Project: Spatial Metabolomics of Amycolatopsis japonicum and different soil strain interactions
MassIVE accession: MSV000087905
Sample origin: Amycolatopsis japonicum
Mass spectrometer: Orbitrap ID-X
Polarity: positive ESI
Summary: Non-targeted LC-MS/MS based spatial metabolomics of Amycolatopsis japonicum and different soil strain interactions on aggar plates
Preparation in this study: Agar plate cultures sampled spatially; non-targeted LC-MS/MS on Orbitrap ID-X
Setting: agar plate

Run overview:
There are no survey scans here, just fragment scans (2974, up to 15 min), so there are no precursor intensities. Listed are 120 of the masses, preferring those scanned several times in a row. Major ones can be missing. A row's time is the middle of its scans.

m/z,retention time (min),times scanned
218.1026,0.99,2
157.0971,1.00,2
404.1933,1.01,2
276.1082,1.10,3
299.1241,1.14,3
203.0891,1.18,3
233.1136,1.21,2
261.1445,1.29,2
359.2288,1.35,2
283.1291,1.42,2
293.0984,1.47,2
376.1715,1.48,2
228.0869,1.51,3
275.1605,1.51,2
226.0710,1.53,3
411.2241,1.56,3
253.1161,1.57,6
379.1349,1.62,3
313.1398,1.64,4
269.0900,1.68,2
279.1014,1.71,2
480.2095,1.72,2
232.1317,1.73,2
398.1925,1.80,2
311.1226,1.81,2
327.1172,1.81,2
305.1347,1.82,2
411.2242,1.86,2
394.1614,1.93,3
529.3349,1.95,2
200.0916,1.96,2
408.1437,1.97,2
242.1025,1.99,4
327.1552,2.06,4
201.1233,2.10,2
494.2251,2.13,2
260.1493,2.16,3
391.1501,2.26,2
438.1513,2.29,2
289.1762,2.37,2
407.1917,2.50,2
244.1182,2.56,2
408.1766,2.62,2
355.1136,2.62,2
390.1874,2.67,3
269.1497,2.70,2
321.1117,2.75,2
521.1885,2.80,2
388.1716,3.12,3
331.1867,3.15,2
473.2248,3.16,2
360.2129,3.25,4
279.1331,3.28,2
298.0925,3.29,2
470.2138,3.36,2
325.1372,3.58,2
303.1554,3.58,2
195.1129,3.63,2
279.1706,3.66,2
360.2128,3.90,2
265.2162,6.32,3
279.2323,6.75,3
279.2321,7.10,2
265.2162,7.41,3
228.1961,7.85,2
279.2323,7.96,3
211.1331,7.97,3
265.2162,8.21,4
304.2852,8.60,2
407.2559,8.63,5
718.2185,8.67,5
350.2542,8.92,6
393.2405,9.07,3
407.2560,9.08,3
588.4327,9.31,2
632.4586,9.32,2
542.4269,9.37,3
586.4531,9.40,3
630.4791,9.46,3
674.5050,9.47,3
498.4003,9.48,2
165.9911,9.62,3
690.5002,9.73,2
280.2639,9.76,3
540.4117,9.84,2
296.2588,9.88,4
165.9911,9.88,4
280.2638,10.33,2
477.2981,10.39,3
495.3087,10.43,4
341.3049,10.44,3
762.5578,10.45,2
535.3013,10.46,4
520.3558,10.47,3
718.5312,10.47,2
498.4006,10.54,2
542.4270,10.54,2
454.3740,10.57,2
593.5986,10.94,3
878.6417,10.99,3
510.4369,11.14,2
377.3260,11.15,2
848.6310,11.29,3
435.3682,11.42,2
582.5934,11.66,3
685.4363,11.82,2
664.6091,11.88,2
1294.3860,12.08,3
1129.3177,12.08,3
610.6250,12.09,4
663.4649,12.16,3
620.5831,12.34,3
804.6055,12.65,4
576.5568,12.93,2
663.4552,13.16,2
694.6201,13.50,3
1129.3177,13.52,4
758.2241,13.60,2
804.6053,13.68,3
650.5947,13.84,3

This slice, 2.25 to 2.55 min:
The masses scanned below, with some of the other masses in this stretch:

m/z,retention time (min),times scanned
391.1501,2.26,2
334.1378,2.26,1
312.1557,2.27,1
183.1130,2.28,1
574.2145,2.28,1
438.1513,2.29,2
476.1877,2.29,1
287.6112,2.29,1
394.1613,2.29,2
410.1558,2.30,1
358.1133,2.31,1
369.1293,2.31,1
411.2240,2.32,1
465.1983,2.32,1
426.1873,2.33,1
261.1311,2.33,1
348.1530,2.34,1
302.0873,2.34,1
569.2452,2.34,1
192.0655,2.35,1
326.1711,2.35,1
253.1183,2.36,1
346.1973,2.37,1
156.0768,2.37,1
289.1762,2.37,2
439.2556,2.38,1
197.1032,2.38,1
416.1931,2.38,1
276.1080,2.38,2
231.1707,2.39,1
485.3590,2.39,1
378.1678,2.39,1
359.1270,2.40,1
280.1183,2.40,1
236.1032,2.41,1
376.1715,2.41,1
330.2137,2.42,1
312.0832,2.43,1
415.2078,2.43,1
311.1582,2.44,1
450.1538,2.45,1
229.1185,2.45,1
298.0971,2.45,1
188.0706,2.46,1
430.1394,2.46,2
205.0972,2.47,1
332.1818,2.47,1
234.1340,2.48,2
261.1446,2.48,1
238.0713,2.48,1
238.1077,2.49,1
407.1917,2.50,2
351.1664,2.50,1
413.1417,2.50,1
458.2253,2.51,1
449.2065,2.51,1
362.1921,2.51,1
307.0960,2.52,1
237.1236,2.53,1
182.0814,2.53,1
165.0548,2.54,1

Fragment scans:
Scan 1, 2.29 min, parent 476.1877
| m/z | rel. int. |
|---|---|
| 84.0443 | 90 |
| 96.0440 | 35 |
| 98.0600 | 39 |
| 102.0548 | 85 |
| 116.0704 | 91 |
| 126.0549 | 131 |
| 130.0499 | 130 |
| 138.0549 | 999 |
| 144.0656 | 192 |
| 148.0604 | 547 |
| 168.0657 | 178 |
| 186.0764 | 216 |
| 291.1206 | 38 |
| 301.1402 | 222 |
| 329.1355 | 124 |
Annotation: Fragment formulas: 301.1402 C13H21N2O6+, 148.0604 C5H10NO4+, 138.0549 C7H8NO2+. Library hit: (anNAM)-Ae; C19H29N3O11; [M+H]+; CC(=O)NC1C2OCC(O2)C(O)C1OC(C)C(=O)NC(C)C(=O)NC(CCC(=O)O)C(=O)O. Belongs to Carboxylic acids and derivatives.

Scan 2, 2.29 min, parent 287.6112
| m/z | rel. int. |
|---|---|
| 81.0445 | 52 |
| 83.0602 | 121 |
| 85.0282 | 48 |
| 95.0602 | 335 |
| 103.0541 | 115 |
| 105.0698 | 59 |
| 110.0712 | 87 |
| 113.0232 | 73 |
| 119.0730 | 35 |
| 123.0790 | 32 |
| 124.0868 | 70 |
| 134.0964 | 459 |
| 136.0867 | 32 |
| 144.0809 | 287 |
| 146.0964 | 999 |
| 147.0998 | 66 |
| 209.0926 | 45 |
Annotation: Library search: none. No confident formula. Small ions: 83.0602 C4H7N2+, 81.0445 C4H5N2+.

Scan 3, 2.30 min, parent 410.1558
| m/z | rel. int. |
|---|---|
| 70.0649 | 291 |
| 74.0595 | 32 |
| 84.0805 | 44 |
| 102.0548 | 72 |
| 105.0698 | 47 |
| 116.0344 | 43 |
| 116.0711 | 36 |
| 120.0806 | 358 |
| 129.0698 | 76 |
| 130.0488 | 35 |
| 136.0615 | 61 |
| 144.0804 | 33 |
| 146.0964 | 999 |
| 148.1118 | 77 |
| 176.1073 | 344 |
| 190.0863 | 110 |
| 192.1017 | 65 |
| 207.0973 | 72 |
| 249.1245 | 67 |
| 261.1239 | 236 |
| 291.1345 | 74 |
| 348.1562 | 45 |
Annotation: Ion formula probably C18H24N3O8+. This scan alone may not settle the call.
Possible structures for C18H23N3O8 [M+H]+ (probability): Glu-Phe-Asp, NC(CCC(=O)O)C(=O)NC(Cc1ccccc1)C(=O)NC(CC(=O)O)C(=O)O 0.41 | other 0.59

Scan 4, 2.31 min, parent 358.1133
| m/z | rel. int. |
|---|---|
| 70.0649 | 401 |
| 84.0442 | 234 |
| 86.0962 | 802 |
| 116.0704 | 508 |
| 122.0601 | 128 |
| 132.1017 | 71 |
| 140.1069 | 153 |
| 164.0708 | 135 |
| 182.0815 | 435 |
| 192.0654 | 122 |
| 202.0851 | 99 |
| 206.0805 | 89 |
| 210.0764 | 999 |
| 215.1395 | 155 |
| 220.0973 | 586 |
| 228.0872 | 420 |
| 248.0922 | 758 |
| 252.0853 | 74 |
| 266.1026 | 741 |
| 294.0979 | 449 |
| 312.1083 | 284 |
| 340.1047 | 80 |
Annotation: Assigned ions: 266.1026 C13H16NO5+, 248.0922 C13H14NO4+, 220.0973 C12H14NO3+, 210.0764 C10H12NO4+, 116.0704 C5H10NO2+, 86.0962 C5H12N+. Ion C15H20NO9+, likely [M+H]+ of C15H19NO9; structure open.

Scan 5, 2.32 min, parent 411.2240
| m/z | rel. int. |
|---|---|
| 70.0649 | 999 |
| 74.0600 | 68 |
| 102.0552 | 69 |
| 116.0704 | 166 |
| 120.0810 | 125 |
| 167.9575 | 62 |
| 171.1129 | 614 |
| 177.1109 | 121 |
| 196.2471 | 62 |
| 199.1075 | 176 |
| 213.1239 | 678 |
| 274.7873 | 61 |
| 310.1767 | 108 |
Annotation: Peaks explained: 213.1239 C10H17N2O3+, 70.0649 C4H8N+. Ion C19H31N4O6+, likely [M+H]+ of C19H30N4O6; structure open. Class: Polypeptides.
Possible structures for C19H30N4O6 [M+H]+ (probability): CC(O)C(N)C(=O)N1CCCC1C(=O)N1CCCC1C(=O)N1CCCC1C(=O)O (in silico) 0.22 | other 0.78

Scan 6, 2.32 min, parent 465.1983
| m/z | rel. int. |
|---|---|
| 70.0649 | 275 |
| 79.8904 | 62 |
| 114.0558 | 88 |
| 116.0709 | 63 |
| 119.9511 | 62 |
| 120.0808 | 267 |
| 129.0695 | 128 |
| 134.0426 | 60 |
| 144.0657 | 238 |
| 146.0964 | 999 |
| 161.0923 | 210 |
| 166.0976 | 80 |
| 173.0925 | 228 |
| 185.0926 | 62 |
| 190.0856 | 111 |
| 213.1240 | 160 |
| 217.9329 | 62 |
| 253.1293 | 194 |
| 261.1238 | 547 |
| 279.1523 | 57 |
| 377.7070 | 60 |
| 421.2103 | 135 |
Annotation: Ion formula probably C21H29N4O8+. This ion alone may not settle the call.

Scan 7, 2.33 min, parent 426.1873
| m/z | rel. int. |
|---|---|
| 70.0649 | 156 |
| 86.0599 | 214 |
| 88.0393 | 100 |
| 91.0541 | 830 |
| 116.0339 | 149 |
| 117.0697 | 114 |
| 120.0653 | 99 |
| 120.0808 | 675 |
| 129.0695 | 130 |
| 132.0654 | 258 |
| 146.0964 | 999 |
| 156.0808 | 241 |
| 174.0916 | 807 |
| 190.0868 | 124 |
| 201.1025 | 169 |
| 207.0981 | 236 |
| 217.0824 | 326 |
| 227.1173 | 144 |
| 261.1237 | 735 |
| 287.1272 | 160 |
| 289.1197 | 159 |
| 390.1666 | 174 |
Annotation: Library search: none. Candidate ion formulas, none certain: C19H28N3O8+, score 0.51. Top candidate: [M+H]+ of C19H27N3O8. If C19H28N3O8+: assigned product ions: 261.1237 C14H17N2O3+, 174.0916 C11H12NO+, 146.0964 C10H12N+, 91.0541 C7H7+. Mass differences fit 2 H2O to 390.1666.

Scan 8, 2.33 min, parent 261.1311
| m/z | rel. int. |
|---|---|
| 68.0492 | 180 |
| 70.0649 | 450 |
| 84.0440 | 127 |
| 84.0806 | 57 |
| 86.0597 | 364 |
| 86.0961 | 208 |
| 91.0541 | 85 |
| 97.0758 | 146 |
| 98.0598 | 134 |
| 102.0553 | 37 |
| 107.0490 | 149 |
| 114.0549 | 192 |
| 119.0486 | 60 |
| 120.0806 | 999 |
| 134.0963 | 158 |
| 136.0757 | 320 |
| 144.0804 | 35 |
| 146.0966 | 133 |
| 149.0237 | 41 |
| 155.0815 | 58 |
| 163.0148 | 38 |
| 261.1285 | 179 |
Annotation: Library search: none. Candidate ion formulas, none certain: C8H17N6O4+, score 0.17. Small ions: 136.0757 C8H10NO+, 120.0806 C8H10N+, 86.0961 C5H12N+, 86.0597 C4H8NO+, 70.0649 C4H8N+. Possible markers: 136.0757 (tyrosine immonium), 120.0806 (phenylalanine immonium), 86.0961 (leucine or isoleucine immonium).

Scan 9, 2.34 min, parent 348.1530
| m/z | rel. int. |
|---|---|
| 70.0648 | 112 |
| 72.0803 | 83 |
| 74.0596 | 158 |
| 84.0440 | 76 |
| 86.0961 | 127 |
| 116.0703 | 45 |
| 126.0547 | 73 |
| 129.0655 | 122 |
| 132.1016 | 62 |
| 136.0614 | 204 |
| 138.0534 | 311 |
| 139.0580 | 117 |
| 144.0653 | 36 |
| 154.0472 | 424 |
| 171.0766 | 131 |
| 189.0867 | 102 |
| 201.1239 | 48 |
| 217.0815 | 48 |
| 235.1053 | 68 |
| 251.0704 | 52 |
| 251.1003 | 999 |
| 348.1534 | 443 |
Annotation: Fragment formulas: 251.1003 C10H16N2NaO4+, 154.0472 C5H9NNaO3+. Ion C15H23N3NaO5+, likely [M+Na]+ of C15H23N3O5; structure open.
Possible structures for C15H23N3O5 [M+Na]+ (probability): O=C(O)C1CCCN1C(=O)C1CCCN1C(=O)C1CC(O)CN1 0.17 | CC(=O)NC(C)C(=O)N1CCCC1C(=O)N1CCCC1C(=O)O (in silico) 0.05 | other 0.78

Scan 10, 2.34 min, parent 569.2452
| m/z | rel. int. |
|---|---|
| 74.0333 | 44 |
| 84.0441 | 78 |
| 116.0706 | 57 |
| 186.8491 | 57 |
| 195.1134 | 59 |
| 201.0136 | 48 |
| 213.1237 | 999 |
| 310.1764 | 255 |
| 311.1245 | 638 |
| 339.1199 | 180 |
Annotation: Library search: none. No confident formula. Small ions: 116.0706 C5H10NO2+, 84.0441 C4H6NO+.

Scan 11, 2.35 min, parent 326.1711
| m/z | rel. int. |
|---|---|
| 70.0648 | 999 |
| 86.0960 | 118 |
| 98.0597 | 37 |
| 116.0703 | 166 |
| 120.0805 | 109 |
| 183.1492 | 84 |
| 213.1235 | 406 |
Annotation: Comes out with scan 9, and together they fit one molecule, C15H23N3O5, as [M+Na]+ there and [M+H]+ here. The ion is then C15H24N3O5+.

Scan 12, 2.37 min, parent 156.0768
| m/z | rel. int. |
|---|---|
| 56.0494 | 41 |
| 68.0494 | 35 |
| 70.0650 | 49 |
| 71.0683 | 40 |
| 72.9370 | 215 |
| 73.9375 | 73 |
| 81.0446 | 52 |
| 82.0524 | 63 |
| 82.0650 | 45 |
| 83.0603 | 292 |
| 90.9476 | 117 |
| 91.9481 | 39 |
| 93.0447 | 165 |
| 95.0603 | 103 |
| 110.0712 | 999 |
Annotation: Formula C6H9N3O2, ion [M+H]+. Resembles histidine (n1c[nH]cc1CC(N)C(=O)O) but not peak for peak; possibly an isomer. Compound class: Carboxylic acids and derivatives.

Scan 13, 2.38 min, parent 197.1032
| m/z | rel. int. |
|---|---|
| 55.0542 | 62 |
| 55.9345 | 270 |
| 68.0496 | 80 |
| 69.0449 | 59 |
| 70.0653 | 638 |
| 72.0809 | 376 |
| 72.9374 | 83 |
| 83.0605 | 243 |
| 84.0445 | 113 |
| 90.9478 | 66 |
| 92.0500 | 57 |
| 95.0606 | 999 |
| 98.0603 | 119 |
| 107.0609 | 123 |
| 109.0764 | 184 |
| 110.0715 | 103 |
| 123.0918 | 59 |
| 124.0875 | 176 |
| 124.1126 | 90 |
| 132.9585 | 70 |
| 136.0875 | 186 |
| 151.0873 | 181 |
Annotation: Composition C8H13N4O2+; not identified further. This ion alone may not settle the call.

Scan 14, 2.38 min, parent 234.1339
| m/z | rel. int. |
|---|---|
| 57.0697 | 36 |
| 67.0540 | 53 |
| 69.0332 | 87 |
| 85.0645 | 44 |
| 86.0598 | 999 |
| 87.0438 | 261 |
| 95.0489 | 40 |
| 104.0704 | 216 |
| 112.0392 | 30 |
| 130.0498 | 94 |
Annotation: Peaks explained: 104.0704 C4H10NO2+, 87.0438 C4H7O2+, 86.0598 C4H8NO+. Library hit: Hopantenic acid; C10H19NO5; [M+H]+; CC(C)(CO)C(O)C(=O)NCCCC(=O)O. A positional isomer or stereoisomer could give the same spectrum. Belongs to Carboxylic acids and derivatives.

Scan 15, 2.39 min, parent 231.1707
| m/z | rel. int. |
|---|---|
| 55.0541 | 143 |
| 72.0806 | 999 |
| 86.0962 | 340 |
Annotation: Fragments: 86.0962 C5H12N+, 72.0806 C4H10N+, 55.0541 C4H7+. Ion C11H23N2O3+, likely [M+H]+ of C11H22N2O3; structure open. Class: Carboxylic acids and derivatives.
Possible structures for C11H22N2O3 [M+H]+ (probability): Valylleucine, CC(C)CC(NC(=O)C(N)C(C)C)C(=O)O 0.08 | ValylIsoleucine, CCC(C)C(NC(=O)C(N)C(C)C)C(=O)O 0.05 | other 0.87

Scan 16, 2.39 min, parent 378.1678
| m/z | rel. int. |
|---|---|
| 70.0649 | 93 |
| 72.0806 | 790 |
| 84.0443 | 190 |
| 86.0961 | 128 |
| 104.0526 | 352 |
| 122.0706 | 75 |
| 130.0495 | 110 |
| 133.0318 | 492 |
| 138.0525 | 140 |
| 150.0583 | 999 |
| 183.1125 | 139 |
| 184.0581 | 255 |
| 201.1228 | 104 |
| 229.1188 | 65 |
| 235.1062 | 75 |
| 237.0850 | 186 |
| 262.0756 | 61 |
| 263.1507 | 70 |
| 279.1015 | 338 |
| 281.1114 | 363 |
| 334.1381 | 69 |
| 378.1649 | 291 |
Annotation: Fragments: 150.0583 C5H12NO2S+, 133.0318 C5H9O2S+, 72.0806 C4H10N+. Ion C15H28N3O6S+, likely [M+H]+ of C15H27N3O6S; structure open. Class: Carboxylic acids and derivatives.
Possible structures for C15H27N3O6S [M+H]+ (probability): CSCCC(NC(=O)CCC(NC(=O)C(N)C(C)C)C(=O)O)C(=O)O (in silico) 0.22 | other 0.78

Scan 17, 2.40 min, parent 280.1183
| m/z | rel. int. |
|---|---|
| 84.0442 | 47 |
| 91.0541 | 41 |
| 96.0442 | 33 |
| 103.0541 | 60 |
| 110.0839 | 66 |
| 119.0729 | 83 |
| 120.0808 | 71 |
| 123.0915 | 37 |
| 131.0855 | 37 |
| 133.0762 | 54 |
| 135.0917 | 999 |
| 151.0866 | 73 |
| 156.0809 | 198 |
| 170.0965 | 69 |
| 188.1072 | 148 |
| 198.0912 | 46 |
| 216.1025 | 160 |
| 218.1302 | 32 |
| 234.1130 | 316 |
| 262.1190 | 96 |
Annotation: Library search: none. No confident formula. Mass differences fit CH2O2 to 234.1130, CH2O2 + H2O to 216.1025. Small ions: 170.0965 C12H12N+, 156.0809 C11H10N+, 151.0866 C8H11N2O+, 135.0917 C8H11N2+, 120.0808 C8H10N+.

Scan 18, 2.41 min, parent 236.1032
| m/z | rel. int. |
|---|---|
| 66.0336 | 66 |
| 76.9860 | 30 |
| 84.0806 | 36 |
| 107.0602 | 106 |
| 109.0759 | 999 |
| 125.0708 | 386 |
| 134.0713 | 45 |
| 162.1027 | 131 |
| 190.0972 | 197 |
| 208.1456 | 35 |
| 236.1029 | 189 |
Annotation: Peaks explained: 190.0972 C10H12N3O+, 125.0708 C6H9N2O+, 109.0759 C6H9N2+. Ion C11H14N3O3+, likely [M+H]+ of C11H13N3O3; structure open.
Possible structures for C11H13N3O3 [M+H]+ (probability): Cc1cnc(CN2C(=O)CCC2C(=O)O)cn1 (in silico) 0.14 | Cc1nccnc1CN1C(=O)CCC1C(=O)O (in silico) 0.03 | other 0.83

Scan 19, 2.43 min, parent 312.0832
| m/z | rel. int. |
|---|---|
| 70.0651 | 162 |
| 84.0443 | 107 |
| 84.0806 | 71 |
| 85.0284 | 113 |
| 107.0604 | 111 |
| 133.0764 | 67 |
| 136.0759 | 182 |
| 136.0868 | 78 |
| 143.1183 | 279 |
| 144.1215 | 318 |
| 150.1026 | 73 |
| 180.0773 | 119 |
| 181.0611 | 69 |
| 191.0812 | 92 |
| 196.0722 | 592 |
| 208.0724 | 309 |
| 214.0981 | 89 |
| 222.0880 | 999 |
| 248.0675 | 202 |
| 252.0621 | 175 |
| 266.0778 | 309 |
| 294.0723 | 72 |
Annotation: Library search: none. No confident formula. Mass differences fit CH2O2 to 266.0778, C2H4O2 to 252.0621, CH2O2 + H2O to 248.0675. Small ions: 136.0759 C8H10NO+, 107.0604 C6H7N2+, 85.0284 C4H5O2+, 84.0443 C4H6NO+, 70.0651 C4H8N+. Possible markers: 136.0759 (tyrosine immonium), 70.0651 (proline immonium).

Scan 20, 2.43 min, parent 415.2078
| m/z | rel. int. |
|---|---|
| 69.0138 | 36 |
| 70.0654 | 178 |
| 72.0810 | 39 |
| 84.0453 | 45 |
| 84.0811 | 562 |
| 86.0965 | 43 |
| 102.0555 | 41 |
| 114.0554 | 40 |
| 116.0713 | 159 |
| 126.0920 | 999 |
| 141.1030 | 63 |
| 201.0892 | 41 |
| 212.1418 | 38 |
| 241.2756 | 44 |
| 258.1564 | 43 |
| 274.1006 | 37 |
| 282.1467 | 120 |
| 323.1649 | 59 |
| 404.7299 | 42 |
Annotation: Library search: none. No confident formula. Small ions: 84.0811 C5H10N+, 70.0654 C4H8N+. Possible markers: 84.0811 (lysine or pipecolate immonium), 70.0654 (proline immonium).

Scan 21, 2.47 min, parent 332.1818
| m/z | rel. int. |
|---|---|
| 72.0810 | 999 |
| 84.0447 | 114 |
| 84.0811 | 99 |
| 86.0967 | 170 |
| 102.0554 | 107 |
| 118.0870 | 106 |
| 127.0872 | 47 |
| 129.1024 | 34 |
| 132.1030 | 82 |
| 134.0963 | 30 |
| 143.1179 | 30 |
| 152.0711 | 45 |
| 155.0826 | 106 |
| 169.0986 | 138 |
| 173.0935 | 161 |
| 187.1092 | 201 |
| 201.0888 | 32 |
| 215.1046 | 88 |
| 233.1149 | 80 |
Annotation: Peaks explained: 86.0967 C5H12N+, 72.0810 C4H10N+. Ion C14H26N3O6+, likely [M+H]+ of C14H25N3O6; structure open.

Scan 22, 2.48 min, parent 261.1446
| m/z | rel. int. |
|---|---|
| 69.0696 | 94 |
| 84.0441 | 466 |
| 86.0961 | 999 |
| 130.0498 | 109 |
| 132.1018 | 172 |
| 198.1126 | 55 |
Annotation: Diagnostic: 86.0961 leucine/isoleucine immonium. [M+H]+ of gamma-Glutamylleucine (C11H20N2O5); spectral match. CC(C)CC(NC(=O)CCC(N)C(=O)O)C(=O)O No standard was run, so an isomer is possible.

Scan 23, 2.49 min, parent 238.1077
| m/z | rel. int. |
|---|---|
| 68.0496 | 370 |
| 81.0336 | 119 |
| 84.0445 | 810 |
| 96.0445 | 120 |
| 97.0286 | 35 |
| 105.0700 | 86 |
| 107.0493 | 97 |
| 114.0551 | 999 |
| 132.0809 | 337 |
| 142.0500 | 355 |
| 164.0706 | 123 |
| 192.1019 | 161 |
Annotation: Peaks explained: 114.0551 C5H8NO2+, 84.0445 C4H6NO+. Ion C12H16NO4+, likely [M+H]+ of C12H15NO4; structure open.

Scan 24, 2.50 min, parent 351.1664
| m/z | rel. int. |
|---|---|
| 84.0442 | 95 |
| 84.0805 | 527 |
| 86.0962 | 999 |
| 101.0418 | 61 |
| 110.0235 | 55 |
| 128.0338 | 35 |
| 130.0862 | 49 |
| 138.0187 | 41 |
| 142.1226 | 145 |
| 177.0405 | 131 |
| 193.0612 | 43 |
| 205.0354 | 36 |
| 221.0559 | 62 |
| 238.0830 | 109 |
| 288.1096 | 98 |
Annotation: Fragment formulas: 86.0962 C5H12N+, 84.0805 C5H10N+. Ion formula probably C16H23N4O5+.

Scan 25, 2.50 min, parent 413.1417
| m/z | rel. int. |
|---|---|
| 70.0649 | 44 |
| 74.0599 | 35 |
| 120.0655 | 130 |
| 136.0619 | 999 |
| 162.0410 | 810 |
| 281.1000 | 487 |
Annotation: Fragment formulas: 162.0410 C6H4N5O+, 136.0619 C5H6N5+, 120.0655 C4H10NO3+. C15H20N6O8, seen as [M+H]+. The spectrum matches N6-Threonylcarbamoyladenosine, CC(O)C(NC(=O)Nc1ncnc2c1ncn2C1OC(CO)C(O)C1O)C(=O)O (MSI level 2). Class: Nucleosides, nucleotides, and analogues / Purine nucleosides.

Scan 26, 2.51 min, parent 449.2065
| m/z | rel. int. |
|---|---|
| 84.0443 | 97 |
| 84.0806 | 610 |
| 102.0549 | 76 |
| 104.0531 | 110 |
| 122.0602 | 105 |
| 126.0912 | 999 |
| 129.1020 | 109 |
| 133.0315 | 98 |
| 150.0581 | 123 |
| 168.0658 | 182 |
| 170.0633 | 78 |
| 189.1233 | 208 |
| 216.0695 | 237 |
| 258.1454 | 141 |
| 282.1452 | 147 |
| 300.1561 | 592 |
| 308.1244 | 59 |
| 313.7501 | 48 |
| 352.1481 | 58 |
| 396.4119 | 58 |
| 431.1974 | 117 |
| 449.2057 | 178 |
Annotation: Fragments: 189.1233 C8H17N2O3+, 126.0912 C7H12NO+, 84.0806 C5H10N+. Ion C18H33N4O7S+, likely [M+H]+ of C18H32N4O7S; structure open. Class: Carboxylic acids and derivatives.
Possible structures for C18H32N4O7S [M+H]+ (probability): CSCCC(NC(=O)CCC(N)C(=O)NC(CCCCNC(C)=O)C(=O)O)C(=O)O (in silico) 0.13 | other 0.87

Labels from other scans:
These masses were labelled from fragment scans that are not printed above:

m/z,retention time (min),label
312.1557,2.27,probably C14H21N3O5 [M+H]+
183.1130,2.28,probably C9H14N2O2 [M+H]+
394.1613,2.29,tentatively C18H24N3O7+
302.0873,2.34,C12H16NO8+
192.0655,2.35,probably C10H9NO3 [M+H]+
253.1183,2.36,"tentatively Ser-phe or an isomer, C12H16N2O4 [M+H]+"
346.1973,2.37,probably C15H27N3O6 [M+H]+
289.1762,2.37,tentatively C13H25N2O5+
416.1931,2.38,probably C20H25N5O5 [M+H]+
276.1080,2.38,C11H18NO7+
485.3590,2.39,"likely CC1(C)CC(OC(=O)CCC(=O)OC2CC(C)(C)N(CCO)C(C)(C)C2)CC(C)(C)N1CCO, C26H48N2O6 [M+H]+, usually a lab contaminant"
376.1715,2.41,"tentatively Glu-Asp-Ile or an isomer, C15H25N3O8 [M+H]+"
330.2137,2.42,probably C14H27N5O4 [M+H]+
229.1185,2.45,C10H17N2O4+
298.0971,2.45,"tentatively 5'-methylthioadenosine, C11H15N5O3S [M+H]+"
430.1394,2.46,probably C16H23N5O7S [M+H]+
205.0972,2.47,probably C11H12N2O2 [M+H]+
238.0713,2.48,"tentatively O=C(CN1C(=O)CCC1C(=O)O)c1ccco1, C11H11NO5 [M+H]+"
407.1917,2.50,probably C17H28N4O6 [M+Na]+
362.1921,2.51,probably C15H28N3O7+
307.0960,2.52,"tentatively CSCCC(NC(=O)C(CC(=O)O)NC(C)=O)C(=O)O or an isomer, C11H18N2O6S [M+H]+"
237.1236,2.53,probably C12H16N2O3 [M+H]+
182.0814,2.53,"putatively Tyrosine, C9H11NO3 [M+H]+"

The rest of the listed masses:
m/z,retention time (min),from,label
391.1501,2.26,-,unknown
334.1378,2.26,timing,probably [M+Na]+ of the molecule that gives 312.1557 (C14H21N3O5)
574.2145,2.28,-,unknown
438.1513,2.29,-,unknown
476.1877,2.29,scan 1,"putatively (anNAM)-Ae, C19H29N3O11 [M+H]+"
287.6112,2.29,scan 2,unknown
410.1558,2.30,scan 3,tentatively C18H24N3O8+
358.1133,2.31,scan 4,probably C15H19NO9 [M+H]+
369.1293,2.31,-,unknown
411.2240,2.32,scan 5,probably C19H30N4O6 [M+H]+
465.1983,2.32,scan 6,tentatively C21H29N4O8+
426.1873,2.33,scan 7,unknown
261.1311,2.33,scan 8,unknown
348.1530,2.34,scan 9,probably C15H23N3O5 [M+Na]+
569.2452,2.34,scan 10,unknown
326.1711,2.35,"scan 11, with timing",probably [M+H]+ of the molecule that gives 348.1530 (C15H23N3O5)
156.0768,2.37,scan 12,"tentatively histidine or an isomer, C6H9N3O2 [M+H]+"
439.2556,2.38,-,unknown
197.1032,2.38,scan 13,probably C8H13N4O2+
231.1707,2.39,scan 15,probably C11H22N2O3 [M+H]+
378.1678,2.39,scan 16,probably C15H27N3O6S [M+H]+
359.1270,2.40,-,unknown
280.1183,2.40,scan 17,unknown
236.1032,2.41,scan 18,probably C11H13N3O3 [M+H]+
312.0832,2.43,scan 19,unknown
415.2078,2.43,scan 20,unknown
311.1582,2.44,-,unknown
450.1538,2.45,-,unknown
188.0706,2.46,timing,probably [M+H-NH3]+ of the molecule that gives 205.0972 (C11H12N2O2)
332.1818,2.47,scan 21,probably C14H25N3O6 [M+H]+
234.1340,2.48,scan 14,"putatively Hopantenic acid, C10H19NO5 [M+H]+"
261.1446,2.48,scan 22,"putatively gamma-Glutamylleucine or an isomer, C11H20N2O5 [M+H]+"
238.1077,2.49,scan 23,probably C12H15NO4 [M+H]+
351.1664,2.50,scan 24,tentatively C16H23N4O5+
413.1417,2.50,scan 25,"putatively N6-Threonylcarbamoyladenosine, C15H20N6O8 [M+H]+"
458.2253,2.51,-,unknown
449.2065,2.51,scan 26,probably C18H32N4O7S [M+H]+
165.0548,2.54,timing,probably [M+H-NH3]+ of the molecule that gives 182.0814 (putatively Tyrosine)

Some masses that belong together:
- At 2.27 min, 2 masses probably come from one molecule, C14H21N3O5: 312.1557 [M+H]+ and 334.1378 [M+Na]+.
- At 2.34 min, 2 masses probably come from one molecule, C15H23N3O5: 348.1530 [M+Na]+ and 326.1711 [M+H]+.
- At 2.47 min, 2 masses probably come from one molecule, C11H12N2O2: 205.0972 [M+H]+ and 188.0706 [M+H-NH3]+.
- At 2.53 min, 2 masses probably come from one molecule, putatively Tyrosine (C9H11NO3): 182.0814 [M+H]+ and 165.0548 [M+H-NH3]+.